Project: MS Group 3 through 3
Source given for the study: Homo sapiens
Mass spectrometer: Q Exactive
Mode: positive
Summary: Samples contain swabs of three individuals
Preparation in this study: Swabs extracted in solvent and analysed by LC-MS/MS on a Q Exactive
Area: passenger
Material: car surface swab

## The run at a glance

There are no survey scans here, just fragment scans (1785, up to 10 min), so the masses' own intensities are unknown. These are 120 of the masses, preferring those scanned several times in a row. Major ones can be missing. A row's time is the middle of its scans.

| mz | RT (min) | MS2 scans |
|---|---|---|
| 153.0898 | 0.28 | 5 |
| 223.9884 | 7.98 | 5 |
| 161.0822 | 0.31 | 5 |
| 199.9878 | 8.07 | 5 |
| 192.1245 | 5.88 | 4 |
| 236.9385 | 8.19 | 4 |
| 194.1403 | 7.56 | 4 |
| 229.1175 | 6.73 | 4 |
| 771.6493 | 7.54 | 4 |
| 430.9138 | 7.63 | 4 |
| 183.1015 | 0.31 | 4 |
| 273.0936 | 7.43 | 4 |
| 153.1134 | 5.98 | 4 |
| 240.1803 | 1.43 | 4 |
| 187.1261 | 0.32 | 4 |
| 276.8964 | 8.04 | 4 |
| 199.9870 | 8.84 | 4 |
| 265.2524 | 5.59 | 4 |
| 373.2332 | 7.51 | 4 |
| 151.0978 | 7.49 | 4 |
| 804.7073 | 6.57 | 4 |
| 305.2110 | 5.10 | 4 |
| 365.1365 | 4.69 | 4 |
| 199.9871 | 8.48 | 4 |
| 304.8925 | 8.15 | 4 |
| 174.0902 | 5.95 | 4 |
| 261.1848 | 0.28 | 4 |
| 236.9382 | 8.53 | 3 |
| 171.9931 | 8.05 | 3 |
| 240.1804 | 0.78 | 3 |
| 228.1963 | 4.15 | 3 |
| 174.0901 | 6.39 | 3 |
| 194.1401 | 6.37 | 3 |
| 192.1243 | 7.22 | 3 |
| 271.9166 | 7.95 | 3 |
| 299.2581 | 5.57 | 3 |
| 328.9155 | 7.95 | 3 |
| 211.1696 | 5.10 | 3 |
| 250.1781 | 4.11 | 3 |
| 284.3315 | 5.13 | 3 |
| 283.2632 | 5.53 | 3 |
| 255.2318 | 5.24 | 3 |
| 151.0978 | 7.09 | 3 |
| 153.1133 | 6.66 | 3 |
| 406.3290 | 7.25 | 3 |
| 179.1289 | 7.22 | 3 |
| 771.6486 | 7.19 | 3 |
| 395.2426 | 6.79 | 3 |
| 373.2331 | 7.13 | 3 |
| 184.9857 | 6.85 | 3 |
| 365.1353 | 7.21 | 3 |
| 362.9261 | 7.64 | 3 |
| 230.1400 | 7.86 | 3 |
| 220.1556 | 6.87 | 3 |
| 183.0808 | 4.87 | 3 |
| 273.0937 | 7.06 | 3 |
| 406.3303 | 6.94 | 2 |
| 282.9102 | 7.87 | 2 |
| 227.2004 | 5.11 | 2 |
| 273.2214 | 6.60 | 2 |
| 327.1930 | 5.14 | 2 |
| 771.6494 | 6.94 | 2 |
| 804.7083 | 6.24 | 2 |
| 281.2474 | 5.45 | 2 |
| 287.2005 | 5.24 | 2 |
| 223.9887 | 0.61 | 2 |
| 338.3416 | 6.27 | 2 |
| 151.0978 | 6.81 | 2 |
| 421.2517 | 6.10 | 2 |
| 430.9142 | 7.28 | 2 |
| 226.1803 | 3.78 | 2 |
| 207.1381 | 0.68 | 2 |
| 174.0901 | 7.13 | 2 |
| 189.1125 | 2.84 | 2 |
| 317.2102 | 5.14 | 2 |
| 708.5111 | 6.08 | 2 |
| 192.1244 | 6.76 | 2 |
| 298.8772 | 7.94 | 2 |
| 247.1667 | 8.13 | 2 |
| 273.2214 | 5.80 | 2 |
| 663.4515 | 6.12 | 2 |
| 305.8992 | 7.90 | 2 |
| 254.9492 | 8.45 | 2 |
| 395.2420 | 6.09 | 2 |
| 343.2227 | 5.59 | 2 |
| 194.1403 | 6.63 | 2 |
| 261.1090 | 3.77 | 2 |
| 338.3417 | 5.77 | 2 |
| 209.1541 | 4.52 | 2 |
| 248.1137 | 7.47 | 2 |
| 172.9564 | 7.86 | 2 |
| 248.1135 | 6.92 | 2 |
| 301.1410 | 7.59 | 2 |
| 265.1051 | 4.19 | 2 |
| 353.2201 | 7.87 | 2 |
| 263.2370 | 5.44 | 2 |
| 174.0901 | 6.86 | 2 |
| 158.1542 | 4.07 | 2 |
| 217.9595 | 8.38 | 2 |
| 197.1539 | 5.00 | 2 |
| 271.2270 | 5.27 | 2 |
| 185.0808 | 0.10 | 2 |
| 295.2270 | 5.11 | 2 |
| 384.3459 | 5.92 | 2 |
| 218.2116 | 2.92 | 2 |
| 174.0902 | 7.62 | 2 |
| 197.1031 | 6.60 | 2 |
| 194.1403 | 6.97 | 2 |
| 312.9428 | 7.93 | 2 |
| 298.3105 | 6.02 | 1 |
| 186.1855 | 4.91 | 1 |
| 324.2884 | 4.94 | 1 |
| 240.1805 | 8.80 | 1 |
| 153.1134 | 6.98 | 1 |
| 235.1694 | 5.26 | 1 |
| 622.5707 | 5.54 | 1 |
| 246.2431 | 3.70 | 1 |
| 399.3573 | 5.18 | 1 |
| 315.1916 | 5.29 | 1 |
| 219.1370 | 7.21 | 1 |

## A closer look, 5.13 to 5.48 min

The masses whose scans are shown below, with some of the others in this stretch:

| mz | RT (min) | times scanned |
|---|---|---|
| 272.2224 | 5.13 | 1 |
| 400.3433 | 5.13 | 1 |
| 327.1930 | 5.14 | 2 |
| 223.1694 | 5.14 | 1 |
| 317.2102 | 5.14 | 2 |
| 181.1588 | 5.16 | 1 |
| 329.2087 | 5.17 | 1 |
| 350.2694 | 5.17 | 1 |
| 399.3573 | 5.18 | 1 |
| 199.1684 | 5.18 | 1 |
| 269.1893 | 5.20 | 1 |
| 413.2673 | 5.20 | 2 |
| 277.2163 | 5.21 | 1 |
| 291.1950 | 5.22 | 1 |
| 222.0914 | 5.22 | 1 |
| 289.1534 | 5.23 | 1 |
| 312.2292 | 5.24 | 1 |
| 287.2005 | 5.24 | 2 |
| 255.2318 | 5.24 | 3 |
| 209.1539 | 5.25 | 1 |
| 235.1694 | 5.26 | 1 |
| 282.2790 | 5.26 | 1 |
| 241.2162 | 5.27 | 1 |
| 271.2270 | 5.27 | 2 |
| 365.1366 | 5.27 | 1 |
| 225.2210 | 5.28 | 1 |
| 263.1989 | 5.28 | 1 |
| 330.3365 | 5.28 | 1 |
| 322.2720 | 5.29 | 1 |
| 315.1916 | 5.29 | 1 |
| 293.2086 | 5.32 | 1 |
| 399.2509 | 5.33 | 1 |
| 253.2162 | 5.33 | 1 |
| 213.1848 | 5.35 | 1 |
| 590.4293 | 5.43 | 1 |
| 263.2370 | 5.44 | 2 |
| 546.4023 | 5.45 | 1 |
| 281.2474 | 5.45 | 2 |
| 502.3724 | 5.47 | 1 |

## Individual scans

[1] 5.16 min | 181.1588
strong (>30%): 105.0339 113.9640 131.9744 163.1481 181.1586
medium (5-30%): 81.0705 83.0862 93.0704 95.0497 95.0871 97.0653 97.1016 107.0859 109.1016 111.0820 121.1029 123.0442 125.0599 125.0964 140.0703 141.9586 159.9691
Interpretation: The ion is C12H21O+. Some main peaks are unassigned, so the spectrum may be mixed.

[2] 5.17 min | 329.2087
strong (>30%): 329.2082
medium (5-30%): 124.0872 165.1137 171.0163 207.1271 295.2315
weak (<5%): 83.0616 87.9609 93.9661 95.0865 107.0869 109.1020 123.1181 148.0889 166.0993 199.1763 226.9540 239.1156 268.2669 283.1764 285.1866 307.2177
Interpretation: Small ions: 123.1181 C9H15+, 109.1020 C8H13+, 107.0869 C8H11+, 95.0865 C7H11+, 83.0616 C4H7N2+.

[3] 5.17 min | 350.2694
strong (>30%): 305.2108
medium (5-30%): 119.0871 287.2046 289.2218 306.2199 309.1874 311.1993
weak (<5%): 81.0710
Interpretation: Ion formula probably C21H36NO3+. Confidence 0.59.
Chance of each structure for C21H32O3 [M+NH4]+: 9% oxymetholone, CC12CC(=CO)C(=O)CC1CCC1C2CCC2(C)C1CCC2(C)O | 4% Alfaxalone, CC(=O)C1CCC2C3CCC4CC(O)CCC4(C)C3C(=O)CC12C | 87% something else
Peak assignments: 306.2199: C19H30O3+• | 305.2108: C19H29O3+ | 81.0710: C6H9+

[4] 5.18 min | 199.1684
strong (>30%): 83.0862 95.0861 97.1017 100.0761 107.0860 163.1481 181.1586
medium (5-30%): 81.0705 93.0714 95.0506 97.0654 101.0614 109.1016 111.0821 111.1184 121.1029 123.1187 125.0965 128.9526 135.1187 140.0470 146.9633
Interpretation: C12H23O2+; most likely C12H22O2 as [M+H]+. No structure assigned. Confidence 0.81.
Peak assignments: 181.1586: C12H21O+ | 163.1481: C12H19+ | 125.0965: C8H13O+ | 109.1016: C8H13+ | 107.0860: C8H11+ | 97.1017: C7H13+ | 97.0654: C6H9O+ | 95.0861: C7H11+ | 83.0862: C6H11+ | 81.0705: C6H9+

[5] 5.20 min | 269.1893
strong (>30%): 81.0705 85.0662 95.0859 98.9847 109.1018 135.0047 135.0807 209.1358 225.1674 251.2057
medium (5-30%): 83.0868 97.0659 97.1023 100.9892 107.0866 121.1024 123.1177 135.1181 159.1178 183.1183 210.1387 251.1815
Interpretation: Small ions: 159.1178 C12H15+, 135.1181 C10H15+, 123.1177 C9H15+, 121.1024 C9H13+, 109.1018 C8H13+, 107.0866 C8H11+, 97.1023 C7H13+, 97.0659 C6H9O+, 95.0859 C7H11+, 83.0868 C6H11+, 81.0705 C6H9+.

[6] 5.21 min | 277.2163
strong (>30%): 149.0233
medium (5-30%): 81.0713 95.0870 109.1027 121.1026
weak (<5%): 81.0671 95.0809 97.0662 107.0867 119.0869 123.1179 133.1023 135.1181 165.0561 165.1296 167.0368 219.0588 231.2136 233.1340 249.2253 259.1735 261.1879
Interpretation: The ion is C18H29O2+. A better scan would help confirm this. Some main peaks are unassigned, so the spectrum may be mixed.

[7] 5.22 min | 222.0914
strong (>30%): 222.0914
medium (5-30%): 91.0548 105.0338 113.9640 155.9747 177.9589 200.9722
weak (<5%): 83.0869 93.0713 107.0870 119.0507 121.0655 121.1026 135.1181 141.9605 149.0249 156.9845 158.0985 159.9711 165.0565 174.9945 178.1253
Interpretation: Probably not a sample metabolite as such: iron adduct ion, FeC8H22O3+. Confidence 0.62.

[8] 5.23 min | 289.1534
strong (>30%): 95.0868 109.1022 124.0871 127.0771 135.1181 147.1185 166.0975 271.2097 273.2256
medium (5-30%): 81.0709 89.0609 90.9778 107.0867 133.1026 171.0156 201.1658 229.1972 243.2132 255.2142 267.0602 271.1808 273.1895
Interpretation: Ion formula probably C12H27NaO4P+. The call may need more than this one scan.

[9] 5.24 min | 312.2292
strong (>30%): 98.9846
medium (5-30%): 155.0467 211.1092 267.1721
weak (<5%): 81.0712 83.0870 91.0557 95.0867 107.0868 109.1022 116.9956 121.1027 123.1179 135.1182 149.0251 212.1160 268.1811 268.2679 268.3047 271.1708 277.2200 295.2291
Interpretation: C14H35NO4P+; most likely C14H31O4P as [M+NH4]+. No structure assigned. Confidence 0.70. Class: Organic phosphoric acids and derivatives.
Chance of each structure for C14H31O4P [M+NH4]+: 11% dibutyl hexyl phosphate, CCCCCCOP(=O)(OCCCC)OCCCC | 4% butyl ethyl octyl phosphate, CCCCCCCCOP(=O)(OCC)OCCCC | 85% something else
Peak assignments: 267.1721: C12H28O4P+ | 211.1092: C8H20O4P+ | 155.0467: C4H12O4P+ | 98.9846: H4O4P+

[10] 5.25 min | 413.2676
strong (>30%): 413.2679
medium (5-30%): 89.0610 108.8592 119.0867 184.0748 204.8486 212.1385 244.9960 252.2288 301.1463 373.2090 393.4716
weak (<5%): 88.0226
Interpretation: The ion is C24H38NaO4+. A better scan would help confirm this.

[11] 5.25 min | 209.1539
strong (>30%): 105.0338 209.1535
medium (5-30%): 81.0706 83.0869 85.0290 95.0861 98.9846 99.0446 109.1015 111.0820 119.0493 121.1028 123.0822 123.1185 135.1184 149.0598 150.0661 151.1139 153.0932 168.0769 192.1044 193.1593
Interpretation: Ion formula probably C13H21O2+. A better scan would help confirm this.

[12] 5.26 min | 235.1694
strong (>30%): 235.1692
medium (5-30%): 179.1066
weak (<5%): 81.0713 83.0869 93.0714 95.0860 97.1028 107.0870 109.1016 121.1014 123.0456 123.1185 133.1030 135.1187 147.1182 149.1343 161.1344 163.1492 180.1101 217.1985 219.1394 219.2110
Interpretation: The ion is C15H23O2+. A better scan would help confirm this. Confidence 0.97.
Peak assignments: 235.1692: precursor | 179.1066: C11H15O2+ | 121.1014: C9H13+ | 109.1016: C8H13+ | 95.0860: C7H11+

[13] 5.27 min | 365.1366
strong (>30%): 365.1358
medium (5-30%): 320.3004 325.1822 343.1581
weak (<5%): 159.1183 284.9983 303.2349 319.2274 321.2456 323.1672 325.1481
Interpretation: The ion is C20H22NaO5+. Another ion of the same compound would help confirm this.

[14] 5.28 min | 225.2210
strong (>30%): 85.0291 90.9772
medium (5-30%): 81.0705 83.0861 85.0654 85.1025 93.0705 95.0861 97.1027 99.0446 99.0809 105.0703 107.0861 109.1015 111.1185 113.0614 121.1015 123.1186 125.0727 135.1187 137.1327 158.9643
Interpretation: C15H29O+; most likely C15H28O as [M+H]+. No structure assigned. Some main peaks are unassigned, so the spectrum may be mixed.

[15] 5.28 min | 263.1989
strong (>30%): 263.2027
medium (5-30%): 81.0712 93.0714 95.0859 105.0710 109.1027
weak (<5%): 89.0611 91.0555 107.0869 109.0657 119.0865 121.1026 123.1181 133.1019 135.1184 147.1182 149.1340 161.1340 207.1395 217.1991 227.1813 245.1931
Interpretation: Ion formula probably C17H27O2+. Confidence 0.78.
Peak assignments: 263.2027: precursor | 227.1813: C17H23+ | 207.1395: C13H19O2+ | 161.1340: C12H17+ | 149.1340: C11H17+ | 147.1182: C11H15+ | 133.1019: C10H13+ | 123.1181: C9H15+ | 121.1026: C9H13+ | 119.0865: C9H11+ | 109.0657: C7H9O+ | 107.0869: C8H11+ | 105.0710: C8H9+ | 95.0859: C7H11+ | 91.0555: C7H7+ | 81.0712: C6H9+

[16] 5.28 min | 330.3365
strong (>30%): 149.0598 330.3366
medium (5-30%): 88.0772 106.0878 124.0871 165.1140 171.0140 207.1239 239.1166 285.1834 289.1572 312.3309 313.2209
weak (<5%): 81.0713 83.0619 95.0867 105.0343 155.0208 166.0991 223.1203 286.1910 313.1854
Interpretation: Ion formula probably C20H44NO2+. The call may need more than this one scan.

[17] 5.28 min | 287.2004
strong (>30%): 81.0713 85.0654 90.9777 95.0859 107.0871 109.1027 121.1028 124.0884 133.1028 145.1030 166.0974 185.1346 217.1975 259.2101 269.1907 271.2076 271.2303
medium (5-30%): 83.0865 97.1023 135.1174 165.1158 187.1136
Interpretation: Neutral losses: H2O to 269.1907. Small ions: 135.1174 C10H15+, 97.1023 C7H13+, 95.0859 C7H11+, 85.0654 C5H9O+, 83.0865 C6H11+.

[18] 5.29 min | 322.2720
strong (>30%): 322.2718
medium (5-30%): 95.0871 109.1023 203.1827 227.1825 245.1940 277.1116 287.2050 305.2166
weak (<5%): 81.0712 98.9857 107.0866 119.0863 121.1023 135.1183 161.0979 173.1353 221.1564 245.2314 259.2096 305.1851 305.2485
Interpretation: Small ions: 121.1023 C9H13+, 119.0863 C9H11+, 109.1023 C8H13+, 107.0866 C8H11+, 81.0712 C6H9+.

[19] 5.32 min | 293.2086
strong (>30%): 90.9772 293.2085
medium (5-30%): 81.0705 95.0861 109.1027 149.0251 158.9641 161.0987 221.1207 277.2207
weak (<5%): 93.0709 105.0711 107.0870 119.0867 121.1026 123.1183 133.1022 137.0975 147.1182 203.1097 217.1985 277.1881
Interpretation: Ion formula probably C16H30NaO3+. Another ion of the same compound would help confirm this.

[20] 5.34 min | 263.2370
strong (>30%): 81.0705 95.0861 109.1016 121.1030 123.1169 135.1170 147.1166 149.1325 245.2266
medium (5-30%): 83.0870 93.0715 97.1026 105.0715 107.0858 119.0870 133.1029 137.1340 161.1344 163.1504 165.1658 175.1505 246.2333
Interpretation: Tentative formulas, best first: C18H31O+ 0.95. Under C18H31O+: assigned ions: 245.2266 C18H29+, 149.1325 C11H17+, 147.1166 C11H15+, 137.1340 C10H17+, 135.1170 C10H15+, 123.1169 C9H15+, 119.0870 C9H11+, 109.1016 C8H13+, 107.0858 C8H11+, 95.0861 C7H11+, 81.0705 C6H9+. Neutral losses: H2O to 245.2266.

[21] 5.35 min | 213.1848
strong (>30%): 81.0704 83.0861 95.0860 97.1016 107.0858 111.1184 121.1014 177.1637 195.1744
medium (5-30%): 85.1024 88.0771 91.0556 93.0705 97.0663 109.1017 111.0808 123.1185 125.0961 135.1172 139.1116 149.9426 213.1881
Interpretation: [M+H]+ of C13H24O2; a weak lead is delta-Tridecalactone, CCCCCCCCC1CCCC(=O)O1 or something close to it. Confidence 0.59. Class: Lactones.
Peak assignments: 213.1881: precursor | 195.1744: C13H23O+ | 177.1637: C13H21+ | 139.1116: C9H15O+ | 135.1172: C10H15+ | 125.0961: C8H13O+ | 111.0808: C7H11O+ | 109.1017: C8H13+ | 107.0858: C8H11+ | 97.1016: C7H13+ | 95.0860: C7H11+ | 93.0705: C7H9+ | 91.0556: C7H7+ | 85.1024: C6H13+ | 83.0861: C6H11+ | 81.0704: C6H9+

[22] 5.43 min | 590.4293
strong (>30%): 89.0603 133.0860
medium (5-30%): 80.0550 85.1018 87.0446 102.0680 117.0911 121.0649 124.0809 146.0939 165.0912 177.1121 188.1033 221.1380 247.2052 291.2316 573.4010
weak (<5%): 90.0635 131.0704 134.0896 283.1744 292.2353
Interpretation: C31H60NO9+; most likely C31H56O9 as [M+NH4]+. No structure assigned. A better scan would help confirm this. Confidence 0.85.
Chance of each structure for C31H56O9 [M+NH4]+: 27% CCCCCCCCCc1ccc(OCCOCCOCCOCCOCCOCCOCCOCCO)cc1 | 6% CCCCCCCCCc1ccccc1OCCOCCOCCOCCOCCOCCOCCOCCO | 3% CCCCCCC(C)(C)c1ccc(OCCOCCOCCOCCOCCOCCOCCOCCO)cc1 | 64% something else
Peak assignments: 573.4010: C31H57O9+ | 291.2316: C19H31O2+ | 247.2052: C17H27O+ | 165.0912: C10H13O2+ | 131.0704: C6H11O3+ | 121.0649: C8H9O+ | 117.0911: C6H13O2+ | 87.0446: C4H7O2+ | 85.1018: C6H13+

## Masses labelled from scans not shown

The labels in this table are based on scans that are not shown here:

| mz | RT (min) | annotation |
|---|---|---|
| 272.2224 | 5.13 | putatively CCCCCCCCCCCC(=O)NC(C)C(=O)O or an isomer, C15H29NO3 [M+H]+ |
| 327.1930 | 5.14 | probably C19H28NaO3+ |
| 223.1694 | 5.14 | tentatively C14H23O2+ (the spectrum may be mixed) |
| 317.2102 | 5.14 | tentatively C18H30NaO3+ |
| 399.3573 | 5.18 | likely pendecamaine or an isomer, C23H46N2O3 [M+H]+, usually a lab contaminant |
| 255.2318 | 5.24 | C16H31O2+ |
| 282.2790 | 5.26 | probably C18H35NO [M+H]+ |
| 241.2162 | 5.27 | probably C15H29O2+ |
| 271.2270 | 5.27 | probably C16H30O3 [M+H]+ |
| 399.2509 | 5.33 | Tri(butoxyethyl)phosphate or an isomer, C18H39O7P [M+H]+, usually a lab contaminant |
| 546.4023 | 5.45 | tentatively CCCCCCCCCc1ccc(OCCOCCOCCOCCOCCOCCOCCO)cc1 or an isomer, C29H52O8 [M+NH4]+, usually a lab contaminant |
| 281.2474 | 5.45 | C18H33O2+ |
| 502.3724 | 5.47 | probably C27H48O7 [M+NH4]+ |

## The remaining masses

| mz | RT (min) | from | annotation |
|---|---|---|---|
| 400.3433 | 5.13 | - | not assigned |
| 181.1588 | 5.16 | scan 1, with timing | probably [M+H-H2O]+ of the molecule that gives 199.1684 (C12H22O2) |
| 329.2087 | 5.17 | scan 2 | not assigned |
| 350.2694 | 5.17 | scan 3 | tentatively C21H36NO3+ |
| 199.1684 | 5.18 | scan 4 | probably C12H22O2 [M+H]+ |
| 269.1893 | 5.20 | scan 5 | not assigned |
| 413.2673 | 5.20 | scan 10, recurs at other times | probably C24H38NaO4+ (perhaps background, or a peak's tail) |
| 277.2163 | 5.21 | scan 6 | probably C18H29O2+ (the spectrum may be mixed) |
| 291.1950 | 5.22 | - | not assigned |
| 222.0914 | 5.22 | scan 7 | probably an iron adduct ion |
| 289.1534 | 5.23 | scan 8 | tentatively C12H27NaO4P+ |
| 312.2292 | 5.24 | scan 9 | probably C14H31O4P [M+NH4]+ |
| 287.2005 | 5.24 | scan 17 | not assigned |
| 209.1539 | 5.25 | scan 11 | tentatively C13H21O2+ |
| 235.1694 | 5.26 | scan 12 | probably C15H23O2+ |
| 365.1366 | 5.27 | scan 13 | probably C20H22NaO5+ |
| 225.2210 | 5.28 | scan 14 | probably C15H28O [M+H]+ (the spectrum may be mixed) |
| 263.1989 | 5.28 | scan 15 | tentatively C17H27O2+ |
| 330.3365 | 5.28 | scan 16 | tentatively C20H44NO2+ |
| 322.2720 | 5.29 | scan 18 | not assigned |
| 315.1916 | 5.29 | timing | probably [M+2Na-H]+ of the molecule that gives 271.2270 (C16H30O3) |
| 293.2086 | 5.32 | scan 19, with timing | probably [M+Na]+ of the molecule that gives 271.2270 (C16H30O3) |
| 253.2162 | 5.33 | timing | probably [M+H-H2O]+ of the molecule that gives 271.2270 (C16H30O3) |
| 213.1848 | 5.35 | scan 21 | tentatively delta-Tridecalactone or an isomer, C13H24O2 [M+H]+ |
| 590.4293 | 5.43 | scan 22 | probably C31H56O9 [M+NH4]+ |
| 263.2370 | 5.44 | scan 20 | not assigned |

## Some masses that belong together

- At 5.18 min, 2 masses probably come from one molecule, C12H22O2: 199.1684 [M+H]+ and 181.1588 [M+H-H2O]+.
- At 5.27 min, 4 masses probably come from one molecule, C16H30O3: 271.2270 [M+H]+, 293.2086 [M+Na]+, 253.2162 [M+H-H2O]+ and 315.1916 [M+2Na-H]+.